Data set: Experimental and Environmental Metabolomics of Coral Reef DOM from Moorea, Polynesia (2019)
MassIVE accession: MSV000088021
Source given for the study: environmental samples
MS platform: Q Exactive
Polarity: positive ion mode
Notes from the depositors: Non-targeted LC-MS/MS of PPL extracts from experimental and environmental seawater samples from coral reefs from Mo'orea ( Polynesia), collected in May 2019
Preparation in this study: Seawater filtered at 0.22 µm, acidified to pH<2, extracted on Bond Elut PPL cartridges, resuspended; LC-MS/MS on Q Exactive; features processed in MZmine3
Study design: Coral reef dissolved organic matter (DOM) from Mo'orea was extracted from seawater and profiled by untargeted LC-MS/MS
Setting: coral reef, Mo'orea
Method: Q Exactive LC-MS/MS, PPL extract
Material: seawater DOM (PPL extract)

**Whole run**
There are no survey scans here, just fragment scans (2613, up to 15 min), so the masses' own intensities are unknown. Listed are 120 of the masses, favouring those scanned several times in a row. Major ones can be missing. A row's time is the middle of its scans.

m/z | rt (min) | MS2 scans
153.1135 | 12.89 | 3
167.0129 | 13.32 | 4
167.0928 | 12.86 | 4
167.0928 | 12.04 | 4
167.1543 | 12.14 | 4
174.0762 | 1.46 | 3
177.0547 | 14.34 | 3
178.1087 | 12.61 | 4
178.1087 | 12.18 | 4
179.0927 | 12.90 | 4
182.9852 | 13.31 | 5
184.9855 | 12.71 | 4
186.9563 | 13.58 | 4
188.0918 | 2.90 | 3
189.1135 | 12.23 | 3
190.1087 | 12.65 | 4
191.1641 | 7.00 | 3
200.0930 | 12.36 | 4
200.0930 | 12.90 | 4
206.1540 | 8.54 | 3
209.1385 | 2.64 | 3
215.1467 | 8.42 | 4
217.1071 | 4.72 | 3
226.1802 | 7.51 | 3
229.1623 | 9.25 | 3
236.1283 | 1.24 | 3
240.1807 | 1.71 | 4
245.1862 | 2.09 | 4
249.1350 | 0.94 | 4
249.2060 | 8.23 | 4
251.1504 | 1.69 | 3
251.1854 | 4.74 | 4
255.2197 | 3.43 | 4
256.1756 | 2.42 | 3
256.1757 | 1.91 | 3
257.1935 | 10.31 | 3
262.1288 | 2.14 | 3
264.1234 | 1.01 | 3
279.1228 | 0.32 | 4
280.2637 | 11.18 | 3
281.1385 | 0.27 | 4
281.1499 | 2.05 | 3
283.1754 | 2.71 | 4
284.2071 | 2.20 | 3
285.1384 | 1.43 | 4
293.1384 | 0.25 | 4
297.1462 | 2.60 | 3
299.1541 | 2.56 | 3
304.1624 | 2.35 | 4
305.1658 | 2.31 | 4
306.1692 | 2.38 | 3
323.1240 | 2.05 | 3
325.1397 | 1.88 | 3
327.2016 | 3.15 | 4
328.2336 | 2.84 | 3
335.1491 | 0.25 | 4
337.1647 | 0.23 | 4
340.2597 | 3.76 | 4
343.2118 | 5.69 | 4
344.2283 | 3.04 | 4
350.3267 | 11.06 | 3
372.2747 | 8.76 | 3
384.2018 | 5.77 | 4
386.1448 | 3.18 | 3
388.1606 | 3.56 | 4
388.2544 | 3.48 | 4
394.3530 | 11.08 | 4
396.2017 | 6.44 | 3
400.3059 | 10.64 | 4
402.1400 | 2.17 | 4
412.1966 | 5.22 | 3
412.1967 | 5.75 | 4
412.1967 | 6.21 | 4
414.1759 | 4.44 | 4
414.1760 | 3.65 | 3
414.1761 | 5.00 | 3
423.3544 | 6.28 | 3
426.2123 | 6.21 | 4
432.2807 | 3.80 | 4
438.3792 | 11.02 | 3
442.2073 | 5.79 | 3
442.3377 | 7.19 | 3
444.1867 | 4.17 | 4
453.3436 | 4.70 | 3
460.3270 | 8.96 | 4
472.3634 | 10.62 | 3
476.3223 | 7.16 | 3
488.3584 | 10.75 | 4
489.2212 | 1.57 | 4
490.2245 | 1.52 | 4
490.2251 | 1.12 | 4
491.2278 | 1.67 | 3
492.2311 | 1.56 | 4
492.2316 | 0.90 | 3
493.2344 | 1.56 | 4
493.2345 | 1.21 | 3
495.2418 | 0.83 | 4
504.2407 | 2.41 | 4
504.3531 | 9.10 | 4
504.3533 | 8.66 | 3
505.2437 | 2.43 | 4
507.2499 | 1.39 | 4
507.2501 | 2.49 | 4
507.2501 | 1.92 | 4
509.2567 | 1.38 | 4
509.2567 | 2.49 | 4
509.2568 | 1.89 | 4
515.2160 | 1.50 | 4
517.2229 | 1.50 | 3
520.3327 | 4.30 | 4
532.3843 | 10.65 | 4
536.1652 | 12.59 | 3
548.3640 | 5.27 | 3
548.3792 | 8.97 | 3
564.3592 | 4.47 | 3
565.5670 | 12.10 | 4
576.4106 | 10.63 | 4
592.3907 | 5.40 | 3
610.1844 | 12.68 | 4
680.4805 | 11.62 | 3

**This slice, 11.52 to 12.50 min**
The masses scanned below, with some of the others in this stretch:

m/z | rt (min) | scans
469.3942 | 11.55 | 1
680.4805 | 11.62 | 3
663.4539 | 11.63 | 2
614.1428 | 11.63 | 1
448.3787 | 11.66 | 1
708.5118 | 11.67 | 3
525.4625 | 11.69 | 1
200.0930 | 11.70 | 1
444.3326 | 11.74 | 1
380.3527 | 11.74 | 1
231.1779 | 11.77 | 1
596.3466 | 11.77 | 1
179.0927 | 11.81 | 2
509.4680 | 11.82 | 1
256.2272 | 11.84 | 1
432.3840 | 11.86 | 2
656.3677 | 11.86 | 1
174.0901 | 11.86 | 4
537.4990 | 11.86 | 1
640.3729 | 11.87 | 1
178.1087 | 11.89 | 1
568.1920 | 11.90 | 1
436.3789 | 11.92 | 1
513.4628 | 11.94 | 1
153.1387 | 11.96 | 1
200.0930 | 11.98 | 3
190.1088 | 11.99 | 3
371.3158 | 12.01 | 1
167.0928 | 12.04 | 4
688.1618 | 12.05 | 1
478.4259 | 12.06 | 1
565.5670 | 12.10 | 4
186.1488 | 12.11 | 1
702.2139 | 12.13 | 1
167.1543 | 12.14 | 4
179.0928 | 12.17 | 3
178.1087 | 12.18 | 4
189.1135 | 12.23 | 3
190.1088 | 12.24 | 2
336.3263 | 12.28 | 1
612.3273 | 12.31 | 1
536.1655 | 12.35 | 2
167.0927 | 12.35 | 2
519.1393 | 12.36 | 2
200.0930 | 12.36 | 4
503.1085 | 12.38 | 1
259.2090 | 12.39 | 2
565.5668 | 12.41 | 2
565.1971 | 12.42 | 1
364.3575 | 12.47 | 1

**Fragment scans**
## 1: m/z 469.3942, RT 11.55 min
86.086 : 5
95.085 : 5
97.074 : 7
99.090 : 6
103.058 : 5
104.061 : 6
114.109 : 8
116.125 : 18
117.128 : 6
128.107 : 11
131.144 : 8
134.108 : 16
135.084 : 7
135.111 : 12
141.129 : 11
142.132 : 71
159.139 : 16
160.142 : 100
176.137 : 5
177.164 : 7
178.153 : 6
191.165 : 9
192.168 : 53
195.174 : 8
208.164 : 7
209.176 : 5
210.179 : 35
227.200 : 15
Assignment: By mass alone: 159.139 C9H19O2+, 128.107 C7H14NO+.

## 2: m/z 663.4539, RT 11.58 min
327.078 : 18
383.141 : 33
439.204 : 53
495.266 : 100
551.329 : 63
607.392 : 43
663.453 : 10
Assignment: [M+H]+ of Tris(2,4-di-tert-butylphenyl)phosphate (C42H63O4P); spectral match. CC(C)(C)c1ccc(OP(=O)(Oc2ccc(C(C)(C)C)cc2C(C)(C)C)Oc2ccc(C(C)(C)C)cc2C(C)(C)C)c(C(C)(C)C)c1.
Peak formulas, by exact mass:
m/z 663.453 C42H64O4P+ precursor
m/z 607.392 C38H56O4P+ (C4H8 lost)
m/z 551.329 C34H48O4P+
m/z 495.266 C30H40O4P+
m/z 439.204 C26H32O4P+
m/z 383.141 C22H24O4P+

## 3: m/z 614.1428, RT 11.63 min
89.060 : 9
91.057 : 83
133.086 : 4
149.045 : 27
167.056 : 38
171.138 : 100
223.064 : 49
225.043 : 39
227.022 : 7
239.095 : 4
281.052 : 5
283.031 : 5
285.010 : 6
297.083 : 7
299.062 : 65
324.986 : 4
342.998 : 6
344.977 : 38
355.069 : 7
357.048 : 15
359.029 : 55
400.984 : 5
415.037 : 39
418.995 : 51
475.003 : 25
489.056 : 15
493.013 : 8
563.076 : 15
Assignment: Likely siloxane background ion. (p = 0.95)

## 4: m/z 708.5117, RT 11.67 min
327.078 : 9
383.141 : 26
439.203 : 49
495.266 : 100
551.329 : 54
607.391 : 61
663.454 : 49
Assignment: Likely siloxane background ion. A better scan would help confirm this. (p = 0.93)

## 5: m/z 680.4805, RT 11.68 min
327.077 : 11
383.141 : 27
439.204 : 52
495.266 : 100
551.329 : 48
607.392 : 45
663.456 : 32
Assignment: Appears at about the same time as scan 2, and the two masses fit one molecule, C42H63O4P, as [M+H]+ there and [M+NH4]+ here. Likely Tris(2,4-di-tert-butylphenyl)phosphate, CC(C)(C)c1ccc(OP(=O)(Oc2ccc(C(C)(C)C)cc2C(C)(C)C)Oc2ccc(C(C)(C)C)cc2C(C)(C)C)c(C(C)(C)C)c1 (C42H63O4P, [M+NH4]+). (p = 0.84).
Possible structures for C42H63O4P [M+NH4]+ (probability):
Tris(2,4-di-tert-butylphenyl)phosphate, CC(C)(C)c1ccc(OP(=O)(Oc2ccc(C(C)(C)C)cc2C(C)(C)C)Oc2ccc(C(C)(C)C)cc2C(C)(C)C)c(C(C)(C)C)c1 (0.84)
something else (0.16)
Peak formulas, by exact mass:
m/z 663.456 C42H64O4P+ (NH3 lost)
m/z 607.392 C38H56O4P+ (C4H11N lost)
m/z 551.329 C34H48O4P+
m/z 495.266 C30H40O4P+
m/z 439.204 C26H32O4P+
m/z 383.141 C22H24O4P+
m/z 327.077 C18H16O4P+

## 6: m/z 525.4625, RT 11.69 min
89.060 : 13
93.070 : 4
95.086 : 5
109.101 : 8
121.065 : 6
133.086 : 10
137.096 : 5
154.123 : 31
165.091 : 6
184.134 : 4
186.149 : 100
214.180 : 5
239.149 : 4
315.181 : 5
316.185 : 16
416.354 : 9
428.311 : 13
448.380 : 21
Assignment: Tentative composition C31H61N2O4+. A better scan would help confirm this. (p = 0.83).
Peak formulas, by exact mass:
m/z 214.180 C12H24NO2+
m/z 186.149 C10H20NO2+
m/z 184.134 C10H18NO2+
m/z 165.091 C10H13O2+
m/z 154.123 C9H16NO+
m/z 137.096 C9H13O+
m/z 121.065 C8H9O+
m/z 109.101 C8H13+
m/z 95.086 C7H11+
m/z 93.070 C7H9+

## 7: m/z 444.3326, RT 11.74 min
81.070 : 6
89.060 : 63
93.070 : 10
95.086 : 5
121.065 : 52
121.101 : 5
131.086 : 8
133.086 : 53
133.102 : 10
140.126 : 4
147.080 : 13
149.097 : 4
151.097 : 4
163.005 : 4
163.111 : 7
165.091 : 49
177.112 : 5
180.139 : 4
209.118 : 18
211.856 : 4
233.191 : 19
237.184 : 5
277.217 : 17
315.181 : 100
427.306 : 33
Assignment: Likely CC(C)(C)CC(C)(C)c1ccc(OCCOCCOCCOCCOCCO)cc1 (C24H42O6, [M+NH4]+). (p = 0.75).
Possible structures for C24H42O6 [M+NH4]+ (probability):
CC(C)(C)CC(C)(C)c1ccc(OCCOCCOCCOCCOCCO)cc1 (0.75)
something else (0.25)
Peak formulas, by exact mass:
m/z 427.306 C24H43O6+ (NH3 lost)
m/z 315.181 C16H27O6+
m/z 237.184 C15H25O2+
m/z 209.118 C12H17O3+
m/z 180.139 C11H18NO+
m/z 165.091 C10H13O2+
m/z 163.111 C11H15O+
m/z 151.097 C6H15O4+
m/z 149.097 C10H13O+
m/z 147.080 C10H11O+
m/z 133.102 C10H13+
m/z 131.086 C10H11+
m/z 121.101 C9H13+
m/z 121.065 C8H9O+
m/z 95.086 C7H11+
m/z 93.070 C7H9+
m/z 81.070 C6H9+

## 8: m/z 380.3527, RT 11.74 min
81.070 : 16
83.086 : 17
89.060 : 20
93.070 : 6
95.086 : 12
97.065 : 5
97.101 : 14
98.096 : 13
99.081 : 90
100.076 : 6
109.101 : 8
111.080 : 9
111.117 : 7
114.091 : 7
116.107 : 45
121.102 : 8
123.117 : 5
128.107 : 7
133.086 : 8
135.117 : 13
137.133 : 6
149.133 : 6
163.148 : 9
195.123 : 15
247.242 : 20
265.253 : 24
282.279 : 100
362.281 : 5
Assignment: C24H46NO2+; most likely C24H45NO2 as [M+H]+. No structure assigned. (p = 0.85).
Peak formulas, by exact mass:
m/z 282.279 C18H36NO+ (C6H10O lost)
m/z 265.253 C18H33O+
m/z 247.242 C18H31+
m/z 163.148 C12H19+
m/z 149.133 C11H17+
m/z 137.133 C10H17+
m/z 135.117 C10H15+
m/z 128.107 C7H14NO+
m/z 123.117 C9H15+
m/z 121.102 C9H13+
m/z 116.107 C6H14NO+
m/z 114.091 C6H12NO+
m/z 111.117 C8H15+
m/z 111.080 C7H11O+
m/z 109.101 C8H13+
m/z 100.076 C5H10NO+
m/z 99.081 C6H11O+
m/z 98.096 C6H12N+
m/z 97.101 C7H13+
m/z 97.065 C6H9O+
m/z 95.086 C7H11+
m/z 93.070 C7H9+
m/z 83.086 C6H11+
m/z 81.070 C6H9+

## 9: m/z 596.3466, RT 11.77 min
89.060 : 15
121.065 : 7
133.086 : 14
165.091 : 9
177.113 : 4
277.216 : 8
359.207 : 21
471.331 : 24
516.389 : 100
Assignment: Tentative formulas, best first: C28H54NO10S+, score 0.11. Losses from the precursor: SO3 to 516.389. By mass alone: 133.086 C6H13O3+, 121.065 C8H9O+, 89.060 C4H9O2+.

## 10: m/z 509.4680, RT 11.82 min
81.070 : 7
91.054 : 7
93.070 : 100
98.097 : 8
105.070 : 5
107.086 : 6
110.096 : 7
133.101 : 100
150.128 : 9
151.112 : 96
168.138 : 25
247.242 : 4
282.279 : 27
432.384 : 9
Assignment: Tentative composition C31H61N2O3+. This ion alone may not settle the call. (p = 0.79).
Peak formulas, by exact mass:
m/z 432.384 C28H50NO2+
m/z 282.279 C18H36NO+
m/z 247.242 C18H31+
m/z 168.138 C10H18NO+
m/z 151.112 C10H15O+
m/z 150.128 C10H16N+
m/z 133.101 C10H13+
m/z 110.096 C7H12N+
m/z 107.086 C8H11+
m/z 105.070 C8H9+
m/z 98.097 C6H12N+
m/z 93.070 C7H9+
m/z 91.054 C7H7+
m/z 81.070 C6H9+

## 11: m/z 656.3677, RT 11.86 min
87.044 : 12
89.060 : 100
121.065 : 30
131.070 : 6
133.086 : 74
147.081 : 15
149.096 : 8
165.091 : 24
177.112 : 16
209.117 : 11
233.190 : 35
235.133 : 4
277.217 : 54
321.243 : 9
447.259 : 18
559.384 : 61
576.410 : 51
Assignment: Tentative composition C30H58NO12S+. (p = 0.88).
Peak formulas, by exact mass:
m/z 576.410 C30H58NO9+ (SO3 lost)
m/z 559.384 C30H55O9+ (H3NO3S lost)
m/z 447.259 C22H39O9+
m/z 321.243 C20H33O3+
m/z 277.217 C18H29O2+
m/z 235.133 C14H19O3+
m/z 233.190 C16H25O+
m/z 209.117 C12H17O3+
m/z 177.112 C8H17O4+
m/z 165.091 C10H13O2+
m/z 149.096 C10H13O+
m/z 147.081 C10H11O+
m/z 133.086 C6H13O3+
m/z 131.070 C6H11O3+
m/z 121.065 C8H9O+
m/z 89.060 C4H9O2+
m/z 87.044 C4H7O2+

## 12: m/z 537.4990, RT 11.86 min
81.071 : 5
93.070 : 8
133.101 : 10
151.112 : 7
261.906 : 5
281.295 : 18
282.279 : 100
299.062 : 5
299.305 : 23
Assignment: Tentative composition C33H65N2O3+. (p = 0.64).
Peak formulas, by exact mass:
m/z 282.279 C18H36NO+
m/z 281.295 C18H37N2+
m/z 151.112 C10H15O+
m/z 133.101 C10H13+
m/z 93.070 C7H9+
m/z 81.071 C6H9+

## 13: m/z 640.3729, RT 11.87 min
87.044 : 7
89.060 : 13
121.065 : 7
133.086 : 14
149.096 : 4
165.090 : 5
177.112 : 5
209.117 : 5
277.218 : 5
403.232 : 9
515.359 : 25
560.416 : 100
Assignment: Losses from the precursor: SO3 to 560.416. By mass alone: 133.086 C6H13O3+, 121.065 C8H9O+, 89.060 C4H9O2+, 87.044 C4H7O2+.

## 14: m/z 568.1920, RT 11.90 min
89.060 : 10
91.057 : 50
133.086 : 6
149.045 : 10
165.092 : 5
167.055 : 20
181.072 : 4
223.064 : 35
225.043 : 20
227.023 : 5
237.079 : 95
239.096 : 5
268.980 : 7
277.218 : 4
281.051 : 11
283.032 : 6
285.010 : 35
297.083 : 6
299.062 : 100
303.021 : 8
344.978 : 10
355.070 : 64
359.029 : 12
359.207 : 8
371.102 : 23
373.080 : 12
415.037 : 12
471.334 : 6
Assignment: By mass alone: 133.086 C6H13O3+, 89.060 C4H9O2+.

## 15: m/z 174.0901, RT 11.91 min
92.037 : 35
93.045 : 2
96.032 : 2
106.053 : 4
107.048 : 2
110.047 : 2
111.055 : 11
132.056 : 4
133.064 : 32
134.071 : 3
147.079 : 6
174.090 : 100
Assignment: Losses from the precursor: HCN to 147.079. By mass alone: 134.071 C7H8N3+, 132.056 C7H6N3+.

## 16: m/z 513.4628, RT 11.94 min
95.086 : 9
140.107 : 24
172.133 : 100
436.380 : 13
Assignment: A weak lead: Cer 28:0;O3, C28H57NO4, [M+CH3CN+H]+. This ion alone may not settle the call. (p = 0.52).
Peak formulas, by exact mass:
m/z 436.380 C27H50NO3+
m/z 172.133 C9H18NO2+
m/z 140.107 C8H14NO+
m/z 95.086 C7H11+

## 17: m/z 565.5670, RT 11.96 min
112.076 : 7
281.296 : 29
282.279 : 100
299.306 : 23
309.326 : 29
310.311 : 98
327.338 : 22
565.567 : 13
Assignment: Likely N-[2-(hexadecanoylamino)ethyl]octadecanamide, CCCCCCCCCCCCCCCCCC(=O)NCCNC(=O)CCCCCCCCCCCCCCC or a close isomer (C36H72N2O2, [M+H]+). (p = 0.73). Likely class: Fatty Acyls.
Peak formulas, by exact mass:
m/z 565.567 C36H73N2O2+ precursor
m/z 327.338 C20H43N2O+
m/z 310.311 C20H40NO+
m/z 309.326 C20H41N2+
m/z 299.306 C18H39N2O+
m/z 282.279 C18H36NO+
m/z 281.296 C18H37N2+
m/z 112.076 C6H10NO+

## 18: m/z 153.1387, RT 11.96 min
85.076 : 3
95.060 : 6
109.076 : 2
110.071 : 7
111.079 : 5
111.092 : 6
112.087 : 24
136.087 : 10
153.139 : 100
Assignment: Tentative composition C9H17N2+. This spectrum alone may not be enough to confirm it.

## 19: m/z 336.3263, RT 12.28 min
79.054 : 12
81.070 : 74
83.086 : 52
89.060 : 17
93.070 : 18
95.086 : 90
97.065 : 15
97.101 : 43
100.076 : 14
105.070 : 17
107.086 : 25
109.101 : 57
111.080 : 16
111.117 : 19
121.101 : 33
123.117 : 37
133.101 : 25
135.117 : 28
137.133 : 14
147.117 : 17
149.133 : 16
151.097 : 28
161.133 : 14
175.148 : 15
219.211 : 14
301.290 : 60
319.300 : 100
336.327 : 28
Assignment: A weak lead: FA 22:2 amide, C22H41NO, [M+H]+. (p = 0.81).
Peak formulas, by exact mass:
m/z 336.327 C22H42NO+ precursor
m/z 319.300 C22H39O+ (NH3 lost)
m/z 301.290 C22H37+ (H2O + NH3 lost)
m/z 219.211 C16H27+
m/z 175.148 C13H19+
m/z 161.133 C12H17+
m/z 149.133 C11H17+
m/z 147.117 C11H15+
m/z 137.133 C10H17+
m/z 135.117 C10H15+
m/z 133.101 C10H13+
m/z 123.117 C9H15+
m/z 121.101 C9H13+
m/z 111.117 C8H15+
m/z 111.080 C7H11O+
m/z 109.101 C8H13+
m/z 107.086 C8H11+
m/z 105.070 C8H9+
m/z 100.076 C5H10NO+
m/z 97.101 C7H13+
m/z 97.065 C6H9O+
m/z 95.086 C7H11+
m/z 93.070 C7H9+
m/z 83.086 C6H11+
m/z 81.070 C6H9+
m/z 79.054 C6H7+

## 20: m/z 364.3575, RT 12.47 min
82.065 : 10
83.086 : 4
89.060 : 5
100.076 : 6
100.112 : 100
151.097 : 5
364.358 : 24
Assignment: C24H46NO+; most likely C24H45NO as [M+H]+. No structure assigned. (p = 0.71).
Peak formulas, by exact mass:
m/z 364.358 C24H46NO+ precursor
m/z 100.112 C6H14N+
m/z 100.076 C5H10NO+
m/z 83.086 C6H11+
m/z 82.065 C5H8N+

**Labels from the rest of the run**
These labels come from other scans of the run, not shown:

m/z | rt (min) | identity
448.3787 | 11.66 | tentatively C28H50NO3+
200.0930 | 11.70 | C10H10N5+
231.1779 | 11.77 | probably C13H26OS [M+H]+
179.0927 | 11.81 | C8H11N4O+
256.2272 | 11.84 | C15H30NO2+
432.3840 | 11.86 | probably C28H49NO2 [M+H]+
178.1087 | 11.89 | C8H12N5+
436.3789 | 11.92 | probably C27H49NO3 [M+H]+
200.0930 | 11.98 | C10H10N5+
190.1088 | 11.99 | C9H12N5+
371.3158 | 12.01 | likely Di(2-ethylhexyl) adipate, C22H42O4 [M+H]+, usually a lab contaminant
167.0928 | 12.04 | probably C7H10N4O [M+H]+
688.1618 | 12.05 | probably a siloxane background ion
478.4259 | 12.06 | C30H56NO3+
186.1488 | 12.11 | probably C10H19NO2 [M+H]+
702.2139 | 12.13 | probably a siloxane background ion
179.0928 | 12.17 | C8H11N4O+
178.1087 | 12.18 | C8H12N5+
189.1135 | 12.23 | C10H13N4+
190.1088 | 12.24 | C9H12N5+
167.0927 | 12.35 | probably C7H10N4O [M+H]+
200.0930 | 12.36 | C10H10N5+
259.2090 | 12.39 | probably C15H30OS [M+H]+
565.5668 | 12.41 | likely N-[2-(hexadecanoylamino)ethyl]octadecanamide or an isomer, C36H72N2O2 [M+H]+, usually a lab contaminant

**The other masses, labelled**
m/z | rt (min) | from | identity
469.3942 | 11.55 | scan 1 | unknown
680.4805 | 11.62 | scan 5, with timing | probably [M+NH4]+ of the molecule that gives 663.4539 (putatively Tris(2,4-di-tert-butylphenyl)phosphate), usually a lab contaminant
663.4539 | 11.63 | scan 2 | putatively Tris(2,4-di-tert-butylphenyl)phosphate, C42H63O4P [M+H]+, usually a lab contaminant
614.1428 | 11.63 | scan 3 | probably a siloxane background ion
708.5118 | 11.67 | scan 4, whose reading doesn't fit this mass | unknown
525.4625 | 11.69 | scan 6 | tentatively C31H61N2O4+
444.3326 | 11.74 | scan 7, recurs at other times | likely CC(C)(C)CC(C)(C)c1ccc(OCCOCCOCCOCCOCCO)cc1, C24H42O6 [M+NH4]+, usually a lab contaminant (perhaps background, or a peak's tail)
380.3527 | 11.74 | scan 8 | probably C24H45NO2 [M+H]+
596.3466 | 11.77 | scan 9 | unknown
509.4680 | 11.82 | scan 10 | tentatively C31H61N2O3+
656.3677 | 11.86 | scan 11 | tentatively C30H58NO12S+
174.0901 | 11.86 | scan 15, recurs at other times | unknown (perhaps background, or a peak's tail)
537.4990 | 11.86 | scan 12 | tentatively C33H65N2O3+
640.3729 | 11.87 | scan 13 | unknown
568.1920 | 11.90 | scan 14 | unknown
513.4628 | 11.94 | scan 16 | tentatively Cer 28:0;O3, C28H57NO4 [M+CH3CN+H]+
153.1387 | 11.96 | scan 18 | tentatively C9H17N2+
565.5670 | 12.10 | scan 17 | likely N-[2-(hexadecanoylamino)ethyl]octadecanamide or an isomer, C36H72N2O2 [M+H]+, usually a lab contaminant
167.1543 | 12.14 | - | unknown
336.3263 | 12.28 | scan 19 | tentatively FA 22:2 amide, C22H41NO [M+H]+, usually a lab contaminant
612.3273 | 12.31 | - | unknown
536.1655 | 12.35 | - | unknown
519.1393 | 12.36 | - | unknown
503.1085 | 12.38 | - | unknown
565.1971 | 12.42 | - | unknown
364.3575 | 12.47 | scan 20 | probably C24H45NO [M+H]+

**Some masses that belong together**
- At 11.63 min, 2 masses probably come from one molecule, putatively Tris(2,4-di-tert-butylphenyl)phosphate (C42H63O4P), usually a lab contaminant: 663.4539 [M+H]+ and 680.4805 [M+NH4]+.